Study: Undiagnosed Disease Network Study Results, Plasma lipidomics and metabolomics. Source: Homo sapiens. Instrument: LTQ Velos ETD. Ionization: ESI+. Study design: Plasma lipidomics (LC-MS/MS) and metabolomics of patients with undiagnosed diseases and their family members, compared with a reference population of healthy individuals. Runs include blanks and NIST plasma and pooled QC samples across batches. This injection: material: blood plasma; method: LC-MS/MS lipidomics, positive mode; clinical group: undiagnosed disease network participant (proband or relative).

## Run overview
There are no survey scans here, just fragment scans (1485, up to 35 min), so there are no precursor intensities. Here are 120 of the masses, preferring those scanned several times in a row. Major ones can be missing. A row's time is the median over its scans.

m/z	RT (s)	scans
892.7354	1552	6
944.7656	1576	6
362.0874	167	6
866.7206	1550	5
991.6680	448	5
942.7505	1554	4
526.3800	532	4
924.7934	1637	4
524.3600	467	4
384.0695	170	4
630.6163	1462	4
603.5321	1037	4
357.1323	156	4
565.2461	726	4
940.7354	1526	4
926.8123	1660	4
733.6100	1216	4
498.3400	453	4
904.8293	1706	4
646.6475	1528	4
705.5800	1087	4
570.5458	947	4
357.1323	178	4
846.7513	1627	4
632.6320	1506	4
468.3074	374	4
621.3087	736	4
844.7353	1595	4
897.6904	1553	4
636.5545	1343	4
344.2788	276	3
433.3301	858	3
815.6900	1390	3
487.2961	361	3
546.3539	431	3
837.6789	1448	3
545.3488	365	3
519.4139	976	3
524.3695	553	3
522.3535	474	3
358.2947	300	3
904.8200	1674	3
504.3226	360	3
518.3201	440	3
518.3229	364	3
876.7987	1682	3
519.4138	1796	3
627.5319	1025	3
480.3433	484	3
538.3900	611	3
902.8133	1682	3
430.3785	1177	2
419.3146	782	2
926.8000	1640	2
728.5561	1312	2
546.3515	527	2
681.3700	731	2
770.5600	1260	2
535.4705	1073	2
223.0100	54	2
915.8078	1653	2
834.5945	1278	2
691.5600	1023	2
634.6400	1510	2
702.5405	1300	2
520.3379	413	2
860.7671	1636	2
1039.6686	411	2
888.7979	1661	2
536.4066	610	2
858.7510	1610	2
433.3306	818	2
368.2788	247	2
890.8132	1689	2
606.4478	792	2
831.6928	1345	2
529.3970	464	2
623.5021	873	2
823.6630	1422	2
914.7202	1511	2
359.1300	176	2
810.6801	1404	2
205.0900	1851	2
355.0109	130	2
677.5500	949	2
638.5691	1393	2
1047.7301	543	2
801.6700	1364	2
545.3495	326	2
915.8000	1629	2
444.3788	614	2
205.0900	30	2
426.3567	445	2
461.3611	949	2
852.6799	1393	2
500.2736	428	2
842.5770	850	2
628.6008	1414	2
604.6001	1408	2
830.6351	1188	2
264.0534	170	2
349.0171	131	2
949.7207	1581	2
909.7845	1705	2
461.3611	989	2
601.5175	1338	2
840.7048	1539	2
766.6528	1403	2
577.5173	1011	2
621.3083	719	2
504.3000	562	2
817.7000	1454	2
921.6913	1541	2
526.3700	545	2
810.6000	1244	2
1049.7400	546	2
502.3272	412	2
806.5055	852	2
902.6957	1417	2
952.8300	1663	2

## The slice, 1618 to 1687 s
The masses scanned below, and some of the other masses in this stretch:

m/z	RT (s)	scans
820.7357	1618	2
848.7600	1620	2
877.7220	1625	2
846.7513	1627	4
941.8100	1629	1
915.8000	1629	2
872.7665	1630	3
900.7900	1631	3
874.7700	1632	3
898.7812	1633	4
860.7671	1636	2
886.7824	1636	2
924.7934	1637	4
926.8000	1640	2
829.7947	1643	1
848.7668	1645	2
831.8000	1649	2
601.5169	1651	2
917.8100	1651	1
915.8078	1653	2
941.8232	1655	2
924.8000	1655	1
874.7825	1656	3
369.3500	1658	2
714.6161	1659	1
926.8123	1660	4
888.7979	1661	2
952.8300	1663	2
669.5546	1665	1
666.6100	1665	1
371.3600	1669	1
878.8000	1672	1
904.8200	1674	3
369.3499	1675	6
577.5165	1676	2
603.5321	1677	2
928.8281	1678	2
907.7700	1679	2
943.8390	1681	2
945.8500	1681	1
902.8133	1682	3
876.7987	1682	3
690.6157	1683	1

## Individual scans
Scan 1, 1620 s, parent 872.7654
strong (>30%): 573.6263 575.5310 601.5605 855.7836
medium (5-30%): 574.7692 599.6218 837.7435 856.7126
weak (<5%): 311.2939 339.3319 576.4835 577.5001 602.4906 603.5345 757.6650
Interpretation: Tentative composition C55H102NO6+.

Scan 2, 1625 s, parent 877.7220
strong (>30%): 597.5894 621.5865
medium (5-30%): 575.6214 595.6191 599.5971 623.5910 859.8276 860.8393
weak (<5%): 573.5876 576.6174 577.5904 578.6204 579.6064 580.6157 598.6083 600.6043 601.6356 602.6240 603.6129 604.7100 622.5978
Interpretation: Tentative composition C57H97O6+. Another ion of the same compound would help confirm this.

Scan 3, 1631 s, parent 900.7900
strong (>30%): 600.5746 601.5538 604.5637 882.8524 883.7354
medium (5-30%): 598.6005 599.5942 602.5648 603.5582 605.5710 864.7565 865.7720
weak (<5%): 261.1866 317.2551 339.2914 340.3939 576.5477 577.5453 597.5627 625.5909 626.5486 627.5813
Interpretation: Tentative composition C57H104NO6+. What was isolated is the M+2 isotope of that ion.

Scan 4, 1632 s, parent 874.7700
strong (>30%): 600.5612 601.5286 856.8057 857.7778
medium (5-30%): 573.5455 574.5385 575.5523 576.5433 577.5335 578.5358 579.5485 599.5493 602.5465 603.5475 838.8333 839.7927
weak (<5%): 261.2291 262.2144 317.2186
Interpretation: Tentative composition C55H102NO6+. What was isolated is the M+2 isotope of that ion.

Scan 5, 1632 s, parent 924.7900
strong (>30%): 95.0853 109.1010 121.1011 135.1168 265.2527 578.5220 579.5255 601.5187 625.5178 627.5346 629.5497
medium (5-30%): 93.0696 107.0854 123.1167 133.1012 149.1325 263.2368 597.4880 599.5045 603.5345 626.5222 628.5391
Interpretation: Tentative composition C59H104NO6+.

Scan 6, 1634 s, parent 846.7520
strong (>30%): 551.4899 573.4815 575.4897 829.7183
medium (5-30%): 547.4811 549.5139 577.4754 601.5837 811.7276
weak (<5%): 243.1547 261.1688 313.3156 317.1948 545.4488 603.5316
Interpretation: Ion formula C53H100NO6+; adduct and structure open.

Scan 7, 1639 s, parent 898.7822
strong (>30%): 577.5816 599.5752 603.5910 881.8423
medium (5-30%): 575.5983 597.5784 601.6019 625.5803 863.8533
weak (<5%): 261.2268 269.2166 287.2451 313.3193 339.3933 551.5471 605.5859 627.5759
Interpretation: Tentative composition C57H104NO6+. Estimated probability 0.80.
Peak assignments: 625.5803 C42H75NO2+• | 605.5859 C40H77O3+ | 599.5752 C41H75O2+ | 597.5784 C38H77O4+

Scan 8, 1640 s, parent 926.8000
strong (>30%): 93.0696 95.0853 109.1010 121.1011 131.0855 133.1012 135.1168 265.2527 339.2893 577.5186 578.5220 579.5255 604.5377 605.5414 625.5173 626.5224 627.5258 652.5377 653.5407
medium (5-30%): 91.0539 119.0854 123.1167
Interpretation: Ion formula C59H106NO6+; adduct and structure open. Estimated probability 0.95. Likely class: Glycerolipids. What was isolated is the M+2 isotope of that ion.

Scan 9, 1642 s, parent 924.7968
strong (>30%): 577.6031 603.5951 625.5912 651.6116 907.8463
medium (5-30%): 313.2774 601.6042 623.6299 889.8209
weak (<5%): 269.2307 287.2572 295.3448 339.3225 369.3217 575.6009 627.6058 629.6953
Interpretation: Ion formula C59H106NO6+; adduct and structure open. A better scan would help confirm this.

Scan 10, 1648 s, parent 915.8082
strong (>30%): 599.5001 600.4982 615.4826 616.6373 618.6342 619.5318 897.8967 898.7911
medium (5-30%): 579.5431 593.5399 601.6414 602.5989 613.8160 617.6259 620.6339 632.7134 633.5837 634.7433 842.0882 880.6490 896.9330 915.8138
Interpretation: Tentative composition C57H107N2O6+. Another ion of the same compound would help confirm this. Estimated probability 0.89.
Peak assignments: 915.8138 C57H107N2O6+ precursor | 633.5837 C41H77O4+ | 620.6339 C41H82NO2+ | 619.5318 C39H71O5+ | 617.6259 C42H81O2+ | 616.6373 C42H82NO+ | 615.4826 C38H65NO5+• | 601.6414 C41H81N2+ | 600.4982 C38H66NO4+ | 579.5431 C36H71N2O3+

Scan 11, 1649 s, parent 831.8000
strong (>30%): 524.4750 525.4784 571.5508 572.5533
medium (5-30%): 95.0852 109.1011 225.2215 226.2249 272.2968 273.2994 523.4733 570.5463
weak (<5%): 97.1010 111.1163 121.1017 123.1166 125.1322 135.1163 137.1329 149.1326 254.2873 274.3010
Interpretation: By mass alone: 109.1011 C8H13+, 95.0852 C7H11+. No confident formula. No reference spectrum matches.

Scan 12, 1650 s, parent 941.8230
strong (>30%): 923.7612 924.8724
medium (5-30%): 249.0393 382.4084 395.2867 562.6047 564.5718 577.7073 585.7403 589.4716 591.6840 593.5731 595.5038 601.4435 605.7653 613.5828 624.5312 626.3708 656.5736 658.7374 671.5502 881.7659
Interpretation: Ion formula C59H109N2O6+; adduct and structure open. Another ion of the same compound would help confirm this.

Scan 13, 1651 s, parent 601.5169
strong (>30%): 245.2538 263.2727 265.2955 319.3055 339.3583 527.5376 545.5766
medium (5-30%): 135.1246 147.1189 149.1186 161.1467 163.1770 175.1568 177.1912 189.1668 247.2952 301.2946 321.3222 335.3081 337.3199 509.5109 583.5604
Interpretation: Tentative composition C39H69O4+. Some main peaks are unassigned, so the spectrum may be mixed.

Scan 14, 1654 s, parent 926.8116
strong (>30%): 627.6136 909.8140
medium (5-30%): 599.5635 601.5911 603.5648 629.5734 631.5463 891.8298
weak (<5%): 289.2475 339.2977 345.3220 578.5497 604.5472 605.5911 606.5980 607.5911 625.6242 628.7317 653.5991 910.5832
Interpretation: Ion formula C59H108NO6+; adduct and structure open. A better scan would help confirm this. Estimated probability 0.97.
Peak assignments: 909.8140 C59H107NO5+• | 601.5911 C41H77O2+

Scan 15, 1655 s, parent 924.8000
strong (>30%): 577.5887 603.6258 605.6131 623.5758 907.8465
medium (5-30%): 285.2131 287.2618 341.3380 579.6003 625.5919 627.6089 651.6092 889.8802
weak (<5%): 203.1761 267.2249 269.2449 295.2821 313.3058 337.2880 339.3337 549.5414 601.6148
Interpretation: Ion formula C59H106NO6+; adduct and structure open. Estimated probability 0.98. Likely class: Glycerolipids. A better scan would help confirm this.
Peak assignments: 651.6092 C45H79O2+ | 627.6089 C43H79O2+ | 625.5919 C43H77O2+ | 623.5758 C43H75O2+ | 577.5887 C39H77O2+

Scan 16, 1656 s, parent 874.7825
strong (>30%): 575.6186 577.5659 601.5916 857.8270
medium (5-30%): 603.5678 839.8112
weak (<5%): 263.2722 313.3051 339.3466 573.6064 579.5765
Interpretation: Tentative composition C55H104NO6+. A better scan would help confirm this.

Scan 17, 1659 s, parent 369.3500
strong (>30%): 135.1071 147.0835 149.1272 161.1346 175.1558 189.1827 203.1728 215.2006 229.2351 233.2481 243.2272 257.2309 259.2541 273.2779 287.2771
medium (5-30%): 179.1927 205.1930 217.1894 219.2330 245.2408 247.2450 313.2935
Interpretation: Ion formula C27H45+; adduct and structure open. A better scan would help confirm this. Some main peaks are unassigned, so the spectrum may be mixed.

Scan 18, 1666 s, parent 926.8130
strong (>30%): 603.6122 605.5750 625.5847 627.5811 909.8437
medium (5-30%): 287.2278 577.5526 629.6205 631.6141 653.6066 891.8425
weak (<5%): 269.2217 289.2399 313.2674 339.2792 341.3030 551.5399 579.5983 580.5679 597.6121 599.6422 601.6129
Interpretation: Tentative composition C59H108NO6+.

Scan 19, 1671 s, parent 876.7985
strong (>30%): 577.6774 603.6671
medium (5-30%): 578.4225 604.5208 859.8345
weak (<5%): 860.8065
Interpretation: Ion formula C55H106NO6+; adduct and structure open. A better scan would help confirm this.

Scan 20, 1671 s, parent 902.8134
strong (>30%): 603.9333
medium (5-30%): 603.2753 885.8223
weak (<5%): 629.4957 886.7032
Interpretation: Ion formula C57H108NO6+; adduct and structure open. Some main peaks are unassigned, so the spectrum may be mixed.

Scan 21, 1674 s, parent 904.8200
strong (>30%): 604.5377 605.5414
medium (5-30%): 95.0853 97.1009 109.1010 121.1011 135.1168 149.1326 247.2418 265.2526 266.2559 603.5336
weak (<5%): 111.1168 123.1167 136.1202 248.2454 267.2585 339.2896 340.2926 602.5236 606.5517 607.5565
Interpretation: Ion formula C57H108NO6+; adduct and structure open. What was isolated is the M+2 isotope of that ion.

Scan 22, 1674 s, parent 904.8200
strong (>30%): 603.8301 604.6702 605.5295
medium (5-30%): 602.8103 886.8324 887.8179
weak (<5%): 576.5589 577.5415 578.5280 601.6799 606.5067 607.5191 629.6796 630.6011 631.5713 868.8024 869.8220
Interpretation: Tentative composition C57H108NO6+. What was isolated is the M+2 isotope of that ion.

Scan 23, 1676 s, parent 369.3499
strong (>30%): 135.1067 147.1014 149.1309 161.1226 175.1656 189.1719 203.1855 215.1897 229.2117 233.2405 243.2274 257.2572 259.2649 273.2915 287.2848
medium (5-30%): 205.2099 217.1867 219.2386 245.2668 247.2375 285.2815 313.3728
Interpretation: Tentative composition C27H45+. A better scan would help confirm this. Some main peaks are unassigned, so the spectrum may be mixed.

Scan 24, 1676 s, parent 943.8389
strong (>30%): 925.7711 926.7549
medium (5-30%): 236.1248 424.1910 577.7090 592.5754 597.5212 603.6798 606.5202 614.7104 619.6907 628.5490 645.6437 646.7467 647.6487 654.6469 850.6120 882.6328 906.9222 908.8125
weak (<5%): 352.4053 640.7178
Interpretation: Tentative composition C59H111N2O6+. Another ion of the same compound would help confirm this.

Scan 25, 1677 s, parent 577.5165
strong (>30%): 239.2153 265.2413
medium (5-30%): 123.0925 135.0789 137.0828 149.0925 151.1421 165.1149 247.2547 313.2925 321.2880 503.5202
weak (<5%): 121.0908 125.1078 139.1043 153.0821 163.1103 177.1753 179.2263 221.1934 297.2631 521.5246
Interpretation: Ion formula C37H69O4+; adduct and structure open. A better scan would help confirm this. Some main peaks are unassigned, so the spectrum may be mixed.

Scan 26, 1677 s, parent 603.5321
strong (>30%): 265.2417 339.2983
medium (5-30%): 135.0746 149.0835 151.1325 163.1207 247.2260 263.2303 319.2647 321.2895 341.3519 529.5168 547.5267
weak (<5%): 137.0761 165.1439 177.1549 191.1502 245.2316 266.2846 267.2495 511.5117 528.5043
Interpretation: Tentative composition C39H71O4+. Some main peaks are unassigned, so the spectrum may be mixed.

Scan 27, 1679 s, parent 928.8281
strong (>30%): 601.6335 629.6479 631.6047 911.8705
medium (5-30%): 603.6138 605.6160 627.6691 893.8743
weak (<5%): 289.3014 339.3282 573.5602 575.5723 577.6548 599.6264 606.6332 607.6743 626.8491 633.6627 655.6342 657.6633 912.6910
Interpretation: Tentative composition C59H110NO6+.

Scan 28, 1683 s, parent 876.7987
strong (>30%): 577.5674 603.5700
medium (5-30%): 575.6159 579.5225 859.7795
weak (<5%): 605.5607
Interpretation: Ion formula C55H106NO6+; adduct and structure open. A better scan would help confirm this.

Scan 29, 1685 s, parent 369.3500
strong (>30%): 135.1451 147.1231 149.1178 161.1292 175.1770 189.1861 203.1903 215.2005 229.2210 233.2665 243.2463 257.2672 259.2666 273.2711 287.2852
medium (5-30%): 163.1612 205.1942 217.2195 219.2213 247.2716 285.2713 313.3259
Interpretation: Tentative composition C27H45+. A better scan would help confirm this. Some main peaks are unassigned, so the spectrum may be mixed.

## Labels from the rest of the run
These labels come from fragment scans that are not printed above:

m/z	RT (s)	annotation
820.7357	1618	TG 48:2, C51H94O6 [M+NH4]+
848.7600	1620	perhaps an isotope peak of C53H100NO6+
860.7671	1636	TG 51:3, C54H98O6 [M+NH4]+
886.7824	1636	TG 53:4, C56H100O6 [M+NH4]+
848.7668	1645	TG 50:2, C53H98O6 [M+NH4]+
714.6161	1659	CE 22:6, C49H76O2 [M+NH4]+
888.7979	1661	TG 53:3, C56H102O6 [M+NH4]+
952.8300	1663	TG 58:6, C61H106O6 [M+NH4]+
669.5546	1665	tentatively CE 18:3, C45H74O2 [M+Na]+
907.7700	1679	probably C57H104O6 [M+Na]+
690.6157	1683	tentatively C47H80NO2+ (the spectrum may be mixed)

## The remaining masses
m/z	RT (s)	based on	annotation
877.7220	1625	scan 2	tentatively C57H97O6+
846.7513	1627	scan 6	probably C53H100NO6+
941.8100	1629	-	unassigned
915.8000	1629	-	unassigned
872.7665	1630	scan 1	tentatively C55H102NO6+
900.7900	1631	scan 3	perhaps an isotope peak of C57H104NO6+
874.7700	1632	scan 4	perhaps an isotope peak of C55H102NO6+
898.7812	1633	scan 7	tentatively C57H104NO6+
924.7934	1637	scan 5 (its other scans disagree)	perhaps an isotope peak of C59H104NO6+
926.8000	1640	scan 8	perhaps an isotope peak of C59H106NO6+
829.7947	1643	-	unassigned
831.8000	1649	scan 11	unassigned
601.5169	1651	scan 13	tentatively C39H69O4+ (the spectrum may be mixed)
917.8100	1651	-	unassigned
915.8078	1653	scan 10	tentatively C57H107N2O6+
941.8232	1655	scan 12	probably C59H109N2O6+
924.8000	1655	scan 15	probably C59H106NO6+
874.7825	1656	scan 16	tentatively C55H104NO6+
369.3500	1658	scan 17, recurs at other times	probably C27H45+ (the spectrum may be mixed) (perhaps background, or a peak's tail)
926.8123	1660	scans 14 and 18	probably C59H108NO6+
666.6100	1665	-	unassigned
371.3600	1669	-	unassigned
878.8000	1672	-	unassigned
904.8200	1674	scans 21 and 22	perhaps an isotope peak of C57H108NO6+
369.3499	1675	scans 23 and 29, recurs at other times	tentatively C27H45+ (the spectrum may be mixed) (perhaps background, or a peak's tail)
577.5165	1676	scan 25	probably C37H69O4+ (the spectrum may be mixed)
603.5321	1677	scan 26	tentatively C39H71O4+ (the spectrum may be mixed)
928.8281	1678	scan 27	tentatively C59H110NO6+
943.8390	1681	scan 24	tentatively C59H111N2O6+
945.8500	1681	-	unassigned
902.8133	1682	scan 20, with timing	probably [M+NH4]+ of the molecule that gives 907.7700 (C57H104O6)
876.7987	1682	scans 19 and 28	probably C55H106NO6+

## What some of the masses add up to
- At 1679 s, 2 masses probably come from one molecule, C57H104O6: 907.7700 [M+Na]+ and 902.8133 [M+NH4]+.